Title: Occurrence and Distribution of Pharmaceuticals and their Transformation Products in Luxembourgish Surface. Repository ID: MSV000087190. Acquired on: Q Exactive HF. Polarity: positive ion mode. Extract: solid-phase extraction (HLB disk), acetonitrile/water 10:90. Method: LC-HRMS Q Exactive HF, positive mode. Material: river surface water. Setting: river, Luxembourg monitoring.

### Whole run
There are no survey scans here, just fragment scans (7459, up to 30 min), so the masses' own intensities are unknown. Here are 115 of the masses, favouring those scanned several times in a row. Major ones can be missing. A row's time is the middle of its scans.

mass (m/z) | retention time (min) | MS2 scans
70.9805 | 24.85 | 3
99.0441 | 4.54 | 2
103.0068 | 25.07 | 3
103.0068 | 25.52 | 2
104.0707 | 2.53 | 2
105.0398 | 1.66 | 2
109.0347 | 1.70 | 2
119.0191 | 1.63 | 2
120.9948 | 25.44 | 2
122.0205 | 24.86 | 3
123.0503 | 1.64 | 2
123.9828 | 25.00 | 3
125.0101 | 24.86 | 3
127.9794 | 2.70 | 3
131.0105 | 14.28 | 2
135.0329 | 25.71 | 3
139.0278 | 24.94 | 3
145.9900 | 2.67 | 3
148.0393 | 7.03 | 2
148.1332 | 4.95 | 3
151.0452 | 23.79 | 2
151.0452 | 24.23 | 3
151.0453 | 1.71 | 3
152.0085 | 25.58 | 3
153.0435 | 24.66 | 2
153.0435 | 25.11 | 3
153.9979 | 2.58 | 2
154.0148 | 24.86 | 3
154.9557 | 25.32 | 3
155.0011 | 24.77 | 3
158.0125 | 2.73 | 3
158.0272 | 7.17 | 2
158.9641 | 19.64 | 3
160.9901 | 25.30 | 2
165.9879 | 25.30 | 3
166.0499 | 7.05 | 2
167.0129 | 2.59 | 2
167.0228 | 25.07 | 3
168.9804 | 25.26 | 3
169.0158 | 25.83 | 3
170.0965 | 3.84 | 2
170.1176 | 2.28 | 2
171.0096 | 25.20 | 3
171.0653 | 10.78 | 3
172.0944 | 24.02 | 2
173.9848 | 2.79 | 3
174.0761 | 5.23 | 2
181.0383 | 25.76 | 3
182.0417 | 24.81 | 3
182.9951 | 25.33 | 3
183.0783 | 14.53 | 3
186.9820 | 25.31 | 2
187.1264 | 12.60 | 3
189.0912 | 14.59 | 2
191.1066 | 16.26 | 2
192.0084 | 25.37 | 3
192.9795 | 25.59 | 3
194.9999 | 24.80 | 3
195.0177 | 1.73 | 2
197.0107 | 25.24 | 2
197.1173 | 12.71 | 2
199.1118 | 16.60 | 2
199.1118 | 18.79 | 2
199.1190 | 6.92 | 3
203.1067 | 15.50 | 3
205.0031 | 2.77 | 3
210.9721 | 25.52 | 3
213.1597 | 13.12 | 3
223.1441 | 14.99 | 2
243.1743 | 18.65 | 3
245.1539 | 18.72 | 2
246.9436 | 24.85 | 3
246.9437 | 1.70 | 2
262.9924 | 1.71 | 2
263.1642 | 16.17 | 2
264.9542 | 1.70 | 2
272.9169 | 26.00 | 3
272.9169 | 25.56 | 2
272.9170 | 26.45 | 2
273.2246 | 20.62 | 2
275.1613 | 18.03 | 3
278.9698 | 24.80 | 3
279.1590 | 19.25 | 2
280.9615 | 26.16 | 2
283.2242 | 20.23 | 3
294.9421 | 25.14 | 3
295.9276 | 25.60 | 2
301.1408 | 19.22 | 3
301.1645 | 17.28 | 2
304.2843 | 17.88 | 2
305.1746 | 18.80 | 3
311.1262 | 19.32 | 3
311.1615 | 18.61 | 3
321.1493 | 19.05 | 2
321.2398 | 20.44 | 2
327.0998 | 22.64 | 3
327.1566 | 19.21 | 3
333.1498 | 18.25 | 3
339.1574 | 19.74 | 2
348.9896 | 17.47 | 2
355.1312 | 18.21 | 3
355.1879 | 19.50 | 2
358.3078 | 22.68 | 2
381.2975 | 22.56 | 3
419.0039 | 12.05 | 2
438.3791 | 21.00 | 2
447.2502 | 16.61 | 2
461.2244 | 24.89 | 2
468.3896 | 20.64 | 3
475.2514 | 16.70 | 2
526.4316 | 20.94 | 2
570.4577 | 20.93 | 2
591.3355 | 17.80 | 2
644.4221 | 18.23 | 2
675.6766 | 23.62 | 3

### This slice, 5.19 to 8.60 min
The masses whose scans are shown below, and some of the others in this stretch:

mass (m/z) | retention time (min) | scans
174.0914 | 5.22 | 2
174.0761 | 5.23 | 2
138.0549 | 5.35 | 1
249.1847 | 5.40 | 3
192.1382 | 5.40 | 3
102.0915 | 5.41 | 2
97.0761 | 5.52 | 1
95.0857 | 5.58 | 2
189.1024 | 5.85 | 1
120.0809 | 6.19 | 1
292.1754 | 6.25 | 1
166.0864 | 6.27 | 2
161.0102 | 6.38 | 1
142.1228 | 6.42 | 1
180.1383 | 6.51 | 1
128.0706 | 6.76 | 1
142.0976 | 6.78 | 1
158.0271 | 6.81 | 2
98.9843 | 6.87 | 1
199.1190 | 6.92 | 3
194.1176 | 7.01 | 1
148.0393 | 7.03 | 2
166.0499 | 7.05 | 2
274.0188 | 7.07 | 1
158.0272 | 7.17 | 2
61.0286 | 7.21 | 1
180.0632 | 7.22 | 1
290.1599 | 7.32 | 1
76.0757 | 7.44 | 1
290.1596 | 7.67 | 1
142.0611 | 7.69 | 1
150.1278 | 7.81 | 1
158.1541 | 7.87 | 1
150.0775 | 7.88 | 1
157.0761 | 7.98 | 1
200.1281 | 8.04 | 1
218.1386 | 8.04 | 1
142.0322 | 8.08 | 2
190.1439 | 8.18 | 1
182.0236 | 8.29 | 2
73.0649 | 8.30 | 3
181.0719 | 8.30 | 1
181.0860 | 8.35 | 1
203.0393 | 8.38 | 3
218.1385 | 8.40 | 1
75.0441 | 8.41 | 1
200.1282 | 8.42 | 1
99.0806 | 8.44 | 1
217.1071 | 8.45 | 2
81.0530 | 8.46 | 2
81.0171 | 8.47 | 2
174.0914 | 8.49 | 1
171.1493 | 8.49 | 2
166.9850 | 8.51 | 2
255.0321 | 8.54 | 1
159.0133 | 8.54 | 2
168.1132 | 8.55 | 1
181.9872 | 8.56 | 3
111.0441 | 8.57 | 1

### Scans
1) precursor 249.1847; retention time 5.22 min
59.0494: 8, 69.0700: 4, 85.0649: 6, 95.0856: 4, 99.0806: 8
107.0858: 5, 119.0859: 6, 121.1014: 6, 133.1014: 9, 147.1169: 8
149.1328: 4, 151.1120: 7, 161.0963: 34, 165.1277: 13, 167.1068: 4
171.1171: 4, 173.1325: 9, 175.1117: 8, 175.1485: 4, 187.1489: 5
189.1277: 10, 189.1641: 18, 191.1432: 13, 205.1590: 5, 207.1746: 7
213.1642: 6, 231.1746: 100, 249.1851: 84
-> Likely formula C16H24O2 ([M+H]+, ion C16H25O2+). (p = 0.80).
Peak assignments: m/z 59.0494 C3H7O+; m/z 69.0700 C5H9+; m/z 85.0649 C5H9O+; m/z 99.0806 C6H11O+; m/z 107.0858 C8H11+; m/z 119.0859 C9H11+; m/z 121.1014 C9H13+; m/z 133.1014 C10H13+; m/z 147.1169 C11H15+; m/z 151.1120 C10H15O+ loss of C6H10O; m/z 161.0963 C11H13O+ loss of C5H12O; m/z 165.1277 C11H17O+ loss of C5H8O; m/z 173.1325 C13H17+ loss of C3H8O2; m/z 175.1117 C12H15O+ loss of C4H10O; m/z 175.1485 C13H19+ loss of C3H6O2; m/z 187.1489 C14H19+ loss of C2H6O2; m/z 189.1277 C13H17O+ loss of C3H8O; m/z 189.1641 C14H21+ loss of C2H4O2; m/z 191.1432 C13H19O+ loss of C3H6O; m/z 205.1590 C14H21O+ loss of C2H4O; m/z 207.1746 C14H23O+ loss of C2H2O; m/z 213.1642 C16H21+ loss of 2 H2O; m/z 231.1746 C16H23O+ loss of H2O; m/z 249.1851 C16H25O2+ (precursor)

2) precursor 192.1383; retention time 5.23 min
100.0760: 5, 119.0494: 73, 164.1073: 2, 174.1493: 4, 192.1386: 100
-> Ion formula C12H18NO+; adduct and structure open. (p = 1.00). Class: Benzene and substituted derivatives.
Peak assignments: m/z 100.0760 C5H10NO+ loss of C7H8; m/z 119.0494 C8H7O+ loss of C4H11N; m/z 192.1386 C12H18NO+ (precursor)

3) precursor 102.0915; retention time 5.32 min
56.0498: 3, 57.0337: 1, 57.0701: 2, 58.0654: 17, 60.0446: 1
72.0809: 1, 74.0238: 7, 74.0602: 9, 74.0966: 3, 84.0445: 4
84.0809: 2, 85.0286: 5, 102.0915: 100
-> Ion formula C5H12NO+; adduct and structure open. (p = 1.00).
Peak assignments: m/z 56.0498 C3H6N+ loss of C2H6O; m/z 57.0701 C4H9+ loss of CH3NO; m/z 58.0654 C3H8N+ loss of C2H4O; m/z 60.0446 C2H6NO+ loss of C3H6; m/z 74.0602 C3H8NO+ loss of C2H4; m/z 74.0966 C4H12N+ loss of CO; m/z 84.0809 C5H10N+ loss of H2O; m/z 102.0915 C5H12NO+ (precursor)

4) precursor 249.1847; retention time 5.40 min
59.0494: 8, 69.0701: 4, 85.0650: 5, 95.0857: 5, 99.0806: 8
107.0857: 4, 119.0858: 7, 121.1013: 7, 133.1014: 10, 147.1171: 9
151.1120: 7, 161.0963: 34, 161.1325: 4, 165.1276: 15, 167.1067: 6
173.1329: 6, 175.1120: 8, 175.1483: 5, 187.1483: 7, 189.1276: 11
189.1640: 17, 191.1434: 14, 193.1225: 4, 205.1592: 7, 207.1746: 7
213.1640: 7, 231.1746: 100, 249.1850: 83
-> Likely formula C16H24O2 ([M+H]+, ion C16H25O2+). (p = 0.80).
Peak assignments: m/z 59.0494 C3H7O+; m/z 69.0701 C5H9+; m/z 85.0650 C5H9O+; m/z 95.0857 C7H11+; m/z 99.0806 C6H11O+; m/z 119.0858 C9H11+; m/z 121.1013 C9H13+; m/z 133.1014 C10H13+; m/z 147.1171 C11H15+; m/z 151.1120 C10H15O+ loss of C6H10O; m/z 161.0963 C11H13O+ loss of C5H12O; m/z 165.1276 C11H17O+ loss of C5H8O; m/z 167.1067 C10H15O2+ loss of C6H10; m/z 173.1329 C13H17+ loss of C3H8O2; m/z 175.1120 C12H15O+ loss of C4H10O; m/z 175.1483 C13H19+ loss of C3H6O2; m/z 187.1483 C14H19+ loss of C2H6O2; m/z 189.1276 C13H17O+ loss of C3H8O; m/z 189.1640 C14H21+ loss of C2H4O2; m/z 191.1434 C13H19O+ loss of C3H6O; m/z 193.1225 C12H17O2+ loss of C4H8; m/z 205.1592 C14H21O+ loss of C2H4O; m/z 207.1746 C14H23O+ loss of C2H2O; m/z 213.1640 C16H21+ loss of 2 H2O; m/z 231.1746 C16H23O+ loss of H2O; m/z 249.1850 C16H25O2+ (precursor)

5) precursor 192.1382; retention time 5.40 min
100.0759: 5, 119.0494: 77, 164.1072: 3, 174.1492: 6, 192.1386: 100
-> Ion formula C12H18NO+; adduct and structure open. (p = 1.00). Class: Benzene and substituted derivatives.
Peak assignments: m/z 100.0759 C5H10NO+ loss of C7H8; m/z 119.0494 C8H7O+ loss of C4H11N; m/z 192.1386 C12H18NO+ (precursor)

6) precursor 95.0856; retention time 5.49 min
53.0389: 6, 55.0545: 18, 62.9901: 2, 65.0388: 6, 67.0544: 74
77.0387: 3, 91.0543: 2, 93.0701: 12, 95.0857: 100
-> Ion formula C7H11+; adduct and structure open. (p = 1.00).
Peak assignments: m/z 53.0389 C4H5+ loss of C3H6; m/z 55.0545 C4H7+ loss of C3H4; m/z 65.0388 C5H5+ loss of C2H6; m/z 67.0544 C5H7+ loss of C2H4; m/z 95.0857 C7H11+ (precursor)
Structure candidates for C7H12O [M+H-H2O]+, most likely first: 2E,4Z-Heptadien-1-ol, CCC=CC=CCO: 11%; none of these: 89%

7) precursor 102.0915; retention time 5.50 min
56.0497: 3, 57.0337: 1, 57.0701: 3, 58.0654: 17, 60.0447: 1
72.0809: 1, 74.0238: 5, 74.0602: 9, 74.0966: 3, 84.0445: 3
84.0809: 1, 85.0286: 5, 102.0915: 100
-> Ion formula C5H12NO+; adduct and structure open. (p = 1.00).
Peak assignments: m/z 56.0497 C3H6N+ loss of C2H6O; m/z 57.0337 C3H5O+ loss of C2H7N; m/z 57.0701 C4H9+ loss of CH3NO; m/z 58.0654 C3H8N+ loss of C2H4O; m/z 72.0809 C4H10N+ loss of CH2O; m/z 74.0602 C3H8NO+ loss of C2H4; m/z 74.0966 C4H12N+ loss of CO; m/z 84.0809 C5H10N+ loss of H2O; m/z 102.0915 C5H12NO+ (precursor)

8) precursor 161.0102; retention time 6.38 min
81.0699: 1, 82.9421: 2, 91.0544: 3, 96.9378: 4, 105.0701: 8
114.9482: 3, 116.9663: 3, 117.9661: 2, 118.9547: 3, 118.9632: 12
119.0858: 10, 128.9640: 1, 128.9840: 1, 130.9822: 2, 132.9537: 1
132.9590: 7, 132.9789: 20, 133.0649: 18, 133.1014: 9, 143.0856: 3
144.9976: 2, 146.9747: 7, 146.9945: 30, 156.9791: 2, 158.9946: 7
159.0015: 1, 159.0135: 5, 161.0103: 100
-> Neutral losses: C2H4 to 132.9789, C3H6 to 118.9632.

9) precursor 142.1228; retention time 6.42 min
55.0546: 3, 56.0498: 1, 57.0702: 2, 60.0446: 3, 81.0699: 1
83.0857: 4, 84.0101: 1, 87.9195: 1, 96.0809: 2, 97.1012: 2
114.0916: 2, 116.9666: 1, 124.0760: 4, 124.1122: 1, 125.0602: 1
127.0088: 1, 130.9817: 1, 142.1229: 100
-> Ion formula C8H16NO+; adduct and structure open. (p = 0.97).
Peak assignments: m/z 55.0546 C4H7+ loss of C4H9NO; m/z 56.0498 C3H6N+ loss of C5H10O; m/z 57.0702 C4H9+ loss of C4H7NO; m/z 60.0446 C2H6NO+ loss of C6H10; m/z 81.0699 C6H9+ loss of C2H7NO; m/z 83.0857 C6H11+ loss of C2H5NO; m/z 96.0809 C6H10N+ loss of C2H6O; m/z 97.1012 C7H13+ loss of CH3NO; m/z 114.0916 C6H12NO+ loss of C2H4; m/z 124.1122 C8H14N+ loss of H2O; m/z 142.1229 C8H16NO+ (precursor)
Structure candidates for C8H15NO [M+H]+, most likely first: N-Cyclohexylacetamide, CC(=O)NC1CCCCC1: 25%; 3-ethyl-3-methylpiperidin-2-one, CCC1(C)CCCNC1=O: 7%; none of these: 68%

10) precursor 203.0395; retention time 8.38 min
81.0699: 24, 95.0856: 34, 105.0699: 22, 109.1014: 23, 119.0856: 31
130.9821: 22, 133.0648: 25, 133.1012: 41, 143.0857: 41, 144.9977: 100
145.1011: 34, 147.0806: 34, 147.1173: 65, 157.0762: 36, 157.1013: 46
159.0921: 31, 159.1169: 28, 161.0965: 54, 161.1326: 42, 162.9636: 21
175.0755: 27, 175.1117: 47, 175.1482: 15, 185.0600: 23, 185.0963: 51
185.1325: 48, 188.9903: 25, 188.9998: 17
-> No annotation.

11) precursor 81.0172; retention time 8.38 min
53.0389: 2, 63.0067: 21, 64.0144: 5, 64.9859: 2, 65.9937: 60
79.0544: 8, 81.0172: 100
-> Neutral losses: H2O to 63.0067.

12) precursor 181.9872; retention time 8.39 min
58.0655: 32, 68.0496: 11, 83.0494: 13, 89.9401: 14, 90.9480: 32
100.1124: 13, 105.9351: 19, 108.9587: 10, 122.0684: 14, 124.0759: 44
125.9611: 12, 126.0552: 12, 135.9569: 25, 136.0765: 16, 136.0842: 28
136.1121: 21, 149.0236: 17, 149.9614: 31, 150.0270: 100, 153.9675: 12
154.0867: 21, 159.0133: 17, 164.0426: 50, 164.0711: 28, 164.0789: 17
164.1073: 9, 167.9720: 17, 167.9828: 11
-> Probably not a sample metabolite as such: iron adduct ion, FeC3H10O5+. A better scan would help confirm this. (p = 0.85)

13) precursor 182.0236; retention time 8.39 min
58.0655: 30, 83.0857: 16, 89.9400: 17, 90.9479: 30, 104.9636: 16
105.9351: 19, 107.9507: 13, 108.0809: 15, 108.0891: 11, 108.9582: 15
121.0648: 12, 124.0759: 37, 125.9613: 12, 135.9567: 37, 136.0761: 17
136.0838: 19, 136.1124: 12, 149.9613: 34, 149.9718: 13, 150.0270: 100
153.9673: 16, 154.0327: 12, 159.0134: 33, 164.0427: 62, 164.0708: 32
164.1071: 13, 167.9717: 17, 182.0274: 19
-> Probably not a sample metabolite as such: iron adduct ion, FeC4H14O4+. A better scan would help confirm this. (p = 0.87)

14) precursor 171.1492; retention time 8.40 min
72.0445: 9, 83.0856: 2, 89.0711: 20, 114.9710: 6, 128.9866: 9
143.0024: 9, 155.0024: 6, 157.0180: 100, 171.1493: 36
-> Ion formula probably C9H19N2O+. Some main peaks are unassigned, so the spectrum may be mixed.

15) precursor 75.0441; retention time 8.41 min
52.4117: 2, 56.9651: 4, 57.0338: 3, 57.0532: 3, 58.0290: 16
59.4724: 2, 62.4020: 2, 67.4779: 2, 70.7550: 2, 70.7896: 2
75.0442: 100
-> Likely formula C3H6O2 ([M+H]+, ion C3H7O2+).

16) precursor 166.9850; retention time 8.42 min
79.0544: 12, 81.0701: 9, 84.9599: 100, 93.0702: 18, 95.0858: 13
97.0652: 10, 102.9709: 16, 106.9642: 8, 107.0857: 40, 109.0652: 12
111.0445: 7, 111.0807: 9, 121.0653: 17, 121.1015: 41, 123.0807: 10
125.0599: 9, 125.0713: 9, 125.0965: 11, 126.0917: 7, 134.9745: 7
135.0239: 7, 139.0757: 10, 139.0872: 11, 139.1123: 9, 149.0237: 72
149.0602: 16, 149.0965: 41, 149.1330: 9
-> Not annotated.

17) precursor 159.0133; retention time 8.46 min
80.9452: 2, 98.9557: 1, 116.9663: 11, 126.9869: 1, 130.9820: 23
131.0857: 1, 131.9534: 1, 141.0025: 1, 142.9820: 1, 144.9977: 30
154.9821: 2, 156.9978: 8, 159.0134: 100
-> Neutral losses: C2H4 to 130.9820, C3H6 to 116.9663.

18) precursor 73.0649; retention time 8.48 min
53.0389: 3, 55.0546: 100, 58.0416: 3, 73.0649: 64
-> Likely formula C4H8O ([M+H]+, ion C4H9O+). (p = 0.95). Class: Organooxygen compounds.
Peak assignments: m/z 55.0546 C4H7+ loss of H2O; m/z 73.0649 C4H9O+ (precursor)
Structure candidates for C4H8O [M+H]+, most likely first: Butanone, CCC(C)=O: 47%; 2-methylpropanal, CC(C)C=O: 11%; none of these: 42%

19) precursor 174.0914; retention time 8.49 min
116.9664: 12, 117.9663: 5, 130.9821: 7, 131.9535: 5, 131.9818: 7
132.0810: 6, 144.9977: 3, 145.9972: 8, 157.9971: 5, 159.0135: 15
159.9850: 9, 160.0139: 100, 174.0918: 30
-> Ion formula probably C11H12NO+. This ion alone may not settle the call. Some main peaks are unassigned, so the spectrum may be mixed.

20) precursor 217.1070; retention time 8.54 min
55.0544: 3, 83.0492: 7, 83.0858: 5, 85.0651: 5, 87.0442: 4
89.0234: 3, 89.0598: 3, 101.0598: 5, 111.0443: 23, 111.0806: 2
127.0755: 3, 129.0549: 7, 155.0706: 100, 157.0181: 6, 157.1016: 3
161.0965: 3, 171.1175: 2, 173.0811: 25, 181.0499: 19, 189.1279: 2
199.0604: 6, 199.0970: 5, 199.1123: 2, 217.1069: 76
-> Likely formula C10H16O5 ([M+H]+, ion C10H17O5+). (p = 0.80).
Peak assignments: m/z 83.0492 C5H7O+; m/z 83.0858 C6H11+; m/z 85.0651 C5H9O+; m/z 101.0598 C5H9O2+; m/z 111.0443 C6H7O2+; m/z 129.0549 C6H9O3+ loss of C4H8O2; m/z 155.0706 C8H11O3+ loss of C2H6O2; m/z 173.0811 C8H13O4+ loss of C2H4O; m/z 199.0970 C10H15O4+ loss of H2O; m/z 217.1069 C10H17O5+ (precursor)
Structure candidates, most likely first: Lactone G (AA-DEG), O=C1CCCCC(=O)OCCOCCO1 as [M+H]+: 21%; bis(2-hydroxyethyl) hexanedioate, O=C(CCCCC(=O)OCCO)OCCO as [M+H-H2O]+: 6%; none of these: 73%

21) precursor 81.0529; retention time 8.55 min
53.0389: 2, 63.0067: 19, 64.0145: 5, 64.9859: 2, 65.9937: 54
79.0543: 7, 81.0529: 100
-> Ion formula probably C5H6N+. The selected precursor is its M+1 isotope peak.

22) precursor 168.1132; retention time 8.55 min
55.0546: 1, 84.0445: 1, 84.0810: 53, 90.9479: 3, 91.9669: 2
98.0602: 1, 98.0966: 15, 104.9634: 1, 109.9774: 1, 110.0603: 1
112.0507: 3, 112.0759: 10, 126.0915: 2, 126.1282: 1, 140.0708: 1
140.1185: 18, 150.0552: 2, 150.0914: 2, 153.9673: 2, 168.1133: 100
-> Likely formula C8H13N3O ([M+H]+, ion C8H14N3O+). (p = 0.79).
Peak assignments: m/z 84.0810 C5H10N+ loss of C3H4N2O; m/z 98.0966 C6H12N+ loss of C2H2N2O; m/z 112.0507 C4H6N3O+ loss of C4H8; m/z 112.0759 C6H10NO+ loss of C2H4N2; m/z 140.1185 C7H14N3+ loss of CO; m/z 168.1133 C8H14N3O+ (precursor)

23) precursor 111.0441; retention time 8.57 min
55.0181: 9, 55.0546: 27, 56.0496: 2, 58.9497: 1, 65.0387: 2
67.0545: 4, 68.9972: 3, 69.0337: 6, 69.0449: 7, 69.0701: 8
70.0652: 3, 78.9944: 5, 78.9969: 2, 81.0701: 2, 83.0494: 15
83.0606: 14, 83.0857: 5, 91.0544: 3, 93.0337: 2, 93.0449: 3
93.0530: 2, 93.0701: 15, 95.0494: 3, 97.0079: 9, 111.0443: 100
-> Neutral losses: CO to 83.0494, C2H2O to 69.0337, C3H6 to 68.9972, CO2 to 67.0545. Fragments with one fitting formula: 95.0494 C6H7O+, 93.0337 C6H5O+, 83.0494 C5H7O+, 69.0449 C3H5N2+, 69.0337 C4H5O+, 67.0545 C5H7+, 65.0387 C5H5+, 55.0546 C4H7+, 55.0181 C3H3O+.

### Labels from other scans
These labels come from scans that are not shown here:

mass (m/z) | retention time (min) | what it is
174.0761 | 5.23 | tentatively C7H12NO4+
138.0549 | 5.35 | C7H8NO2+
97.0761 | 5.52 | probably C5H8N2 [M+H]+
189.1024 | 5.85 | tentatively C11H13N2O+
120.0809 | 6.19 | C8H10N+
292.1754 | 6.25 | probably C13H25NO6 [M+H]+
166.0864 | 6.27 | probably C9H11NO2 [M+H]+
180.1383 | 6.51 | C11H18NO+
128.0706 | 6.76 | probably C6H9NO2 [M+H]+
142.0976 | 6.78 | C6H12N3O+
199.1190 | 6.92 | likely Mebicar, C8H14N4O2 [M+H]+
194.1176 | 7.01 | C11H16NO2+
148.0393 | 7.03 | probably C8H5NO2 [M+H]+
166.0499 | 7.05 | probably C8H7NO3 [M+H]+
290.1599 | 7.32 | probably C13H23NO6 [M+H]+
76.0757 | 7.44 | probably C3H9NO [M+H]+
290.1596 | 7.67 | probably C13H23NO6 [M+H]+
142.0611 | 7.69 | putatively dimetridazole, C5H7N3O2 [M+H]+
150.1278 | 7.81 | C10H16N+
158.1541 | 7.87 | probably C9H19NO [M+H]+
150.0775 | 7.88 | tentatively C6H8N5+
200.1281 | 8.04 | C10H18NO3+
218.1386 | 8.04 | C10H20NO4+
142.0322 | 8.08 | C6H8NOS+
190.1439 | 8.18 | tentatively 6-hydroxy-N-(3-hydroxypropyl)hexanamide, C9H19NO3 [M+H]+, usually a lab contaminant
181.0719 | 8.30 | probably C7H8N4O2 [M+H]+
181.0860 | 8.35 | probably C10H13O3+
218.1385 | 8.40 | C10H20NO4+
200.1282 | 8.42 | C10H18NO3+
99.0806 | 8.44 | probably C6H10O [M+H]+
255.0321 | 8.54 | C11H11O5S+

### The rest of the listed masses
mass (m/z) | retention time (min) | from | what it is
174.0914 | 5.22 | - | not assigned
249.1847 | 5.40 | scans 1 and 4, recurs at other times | probably C16H24O2 [M+H]+ (perhaps background, or a peak's tail)
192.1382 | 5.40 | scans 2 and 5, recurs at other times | C12H18NO+ (perhaps background, or a peak's tail)
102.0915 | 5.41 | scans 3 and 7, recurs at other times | C5H12NO+ (perhaps background, or a peak's tail)
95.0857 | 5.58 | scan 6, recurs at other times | C7H11+ (perhaps background, or a peak's tail)
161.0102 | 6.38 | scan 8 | not assigned
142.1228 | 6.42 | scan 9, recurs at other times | C8H16NO+ (perhaps background, or a peak's tail)
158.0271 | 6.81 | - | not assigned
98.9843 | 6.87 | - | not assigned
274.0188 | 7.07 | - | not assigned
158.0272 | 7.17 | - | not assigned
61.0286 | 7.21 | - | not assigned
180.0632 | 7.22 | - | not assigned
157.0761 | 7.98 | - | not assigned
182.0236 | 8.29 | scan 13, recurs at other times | probably an iron adduct ion (perhaps background, or a peak's tail)
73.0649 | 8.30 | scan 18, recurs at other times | probably C4H8O [M+H]+ (perhaps background, or a peak's tail)
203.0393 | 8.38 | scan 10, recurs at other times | not assigned (perhaps background, or a peak's tail)
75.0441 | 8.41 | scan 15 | probably C3H6O2 [M+H]+
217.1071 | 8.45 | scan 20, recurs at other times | probably C10H16O5 [M+H]+ (perhaps background, or a peak's tail)
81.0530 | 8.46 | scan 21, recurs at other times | perhaps an isotope peak of C5H6N+ (perhaps background, or a peak's tail)
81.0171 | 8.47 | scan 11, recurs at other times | not assigned (perhaps background, or a peak's tail)
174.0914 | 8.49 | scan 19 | tentatively C11H12NO+ (the spectrum may be mixed)
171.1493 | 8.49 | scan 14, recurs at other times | tentatively C9H19N2O+ (the spectrum may be mixed) (perhaps background, or a peak's tail)
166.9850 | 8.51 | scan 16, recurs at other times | not assigned (perhaps background, or a peak's tail)
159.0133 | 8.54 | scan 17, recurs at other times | not assigned (perhaps background, or a peak's tail)
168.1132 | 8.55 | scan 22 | probably C8H13N3O [M+H]+
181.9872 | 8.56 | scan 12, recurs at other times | probably an iron adduct ion (perhaps background, or a peak's tail)
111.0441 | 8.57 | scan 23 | not assigned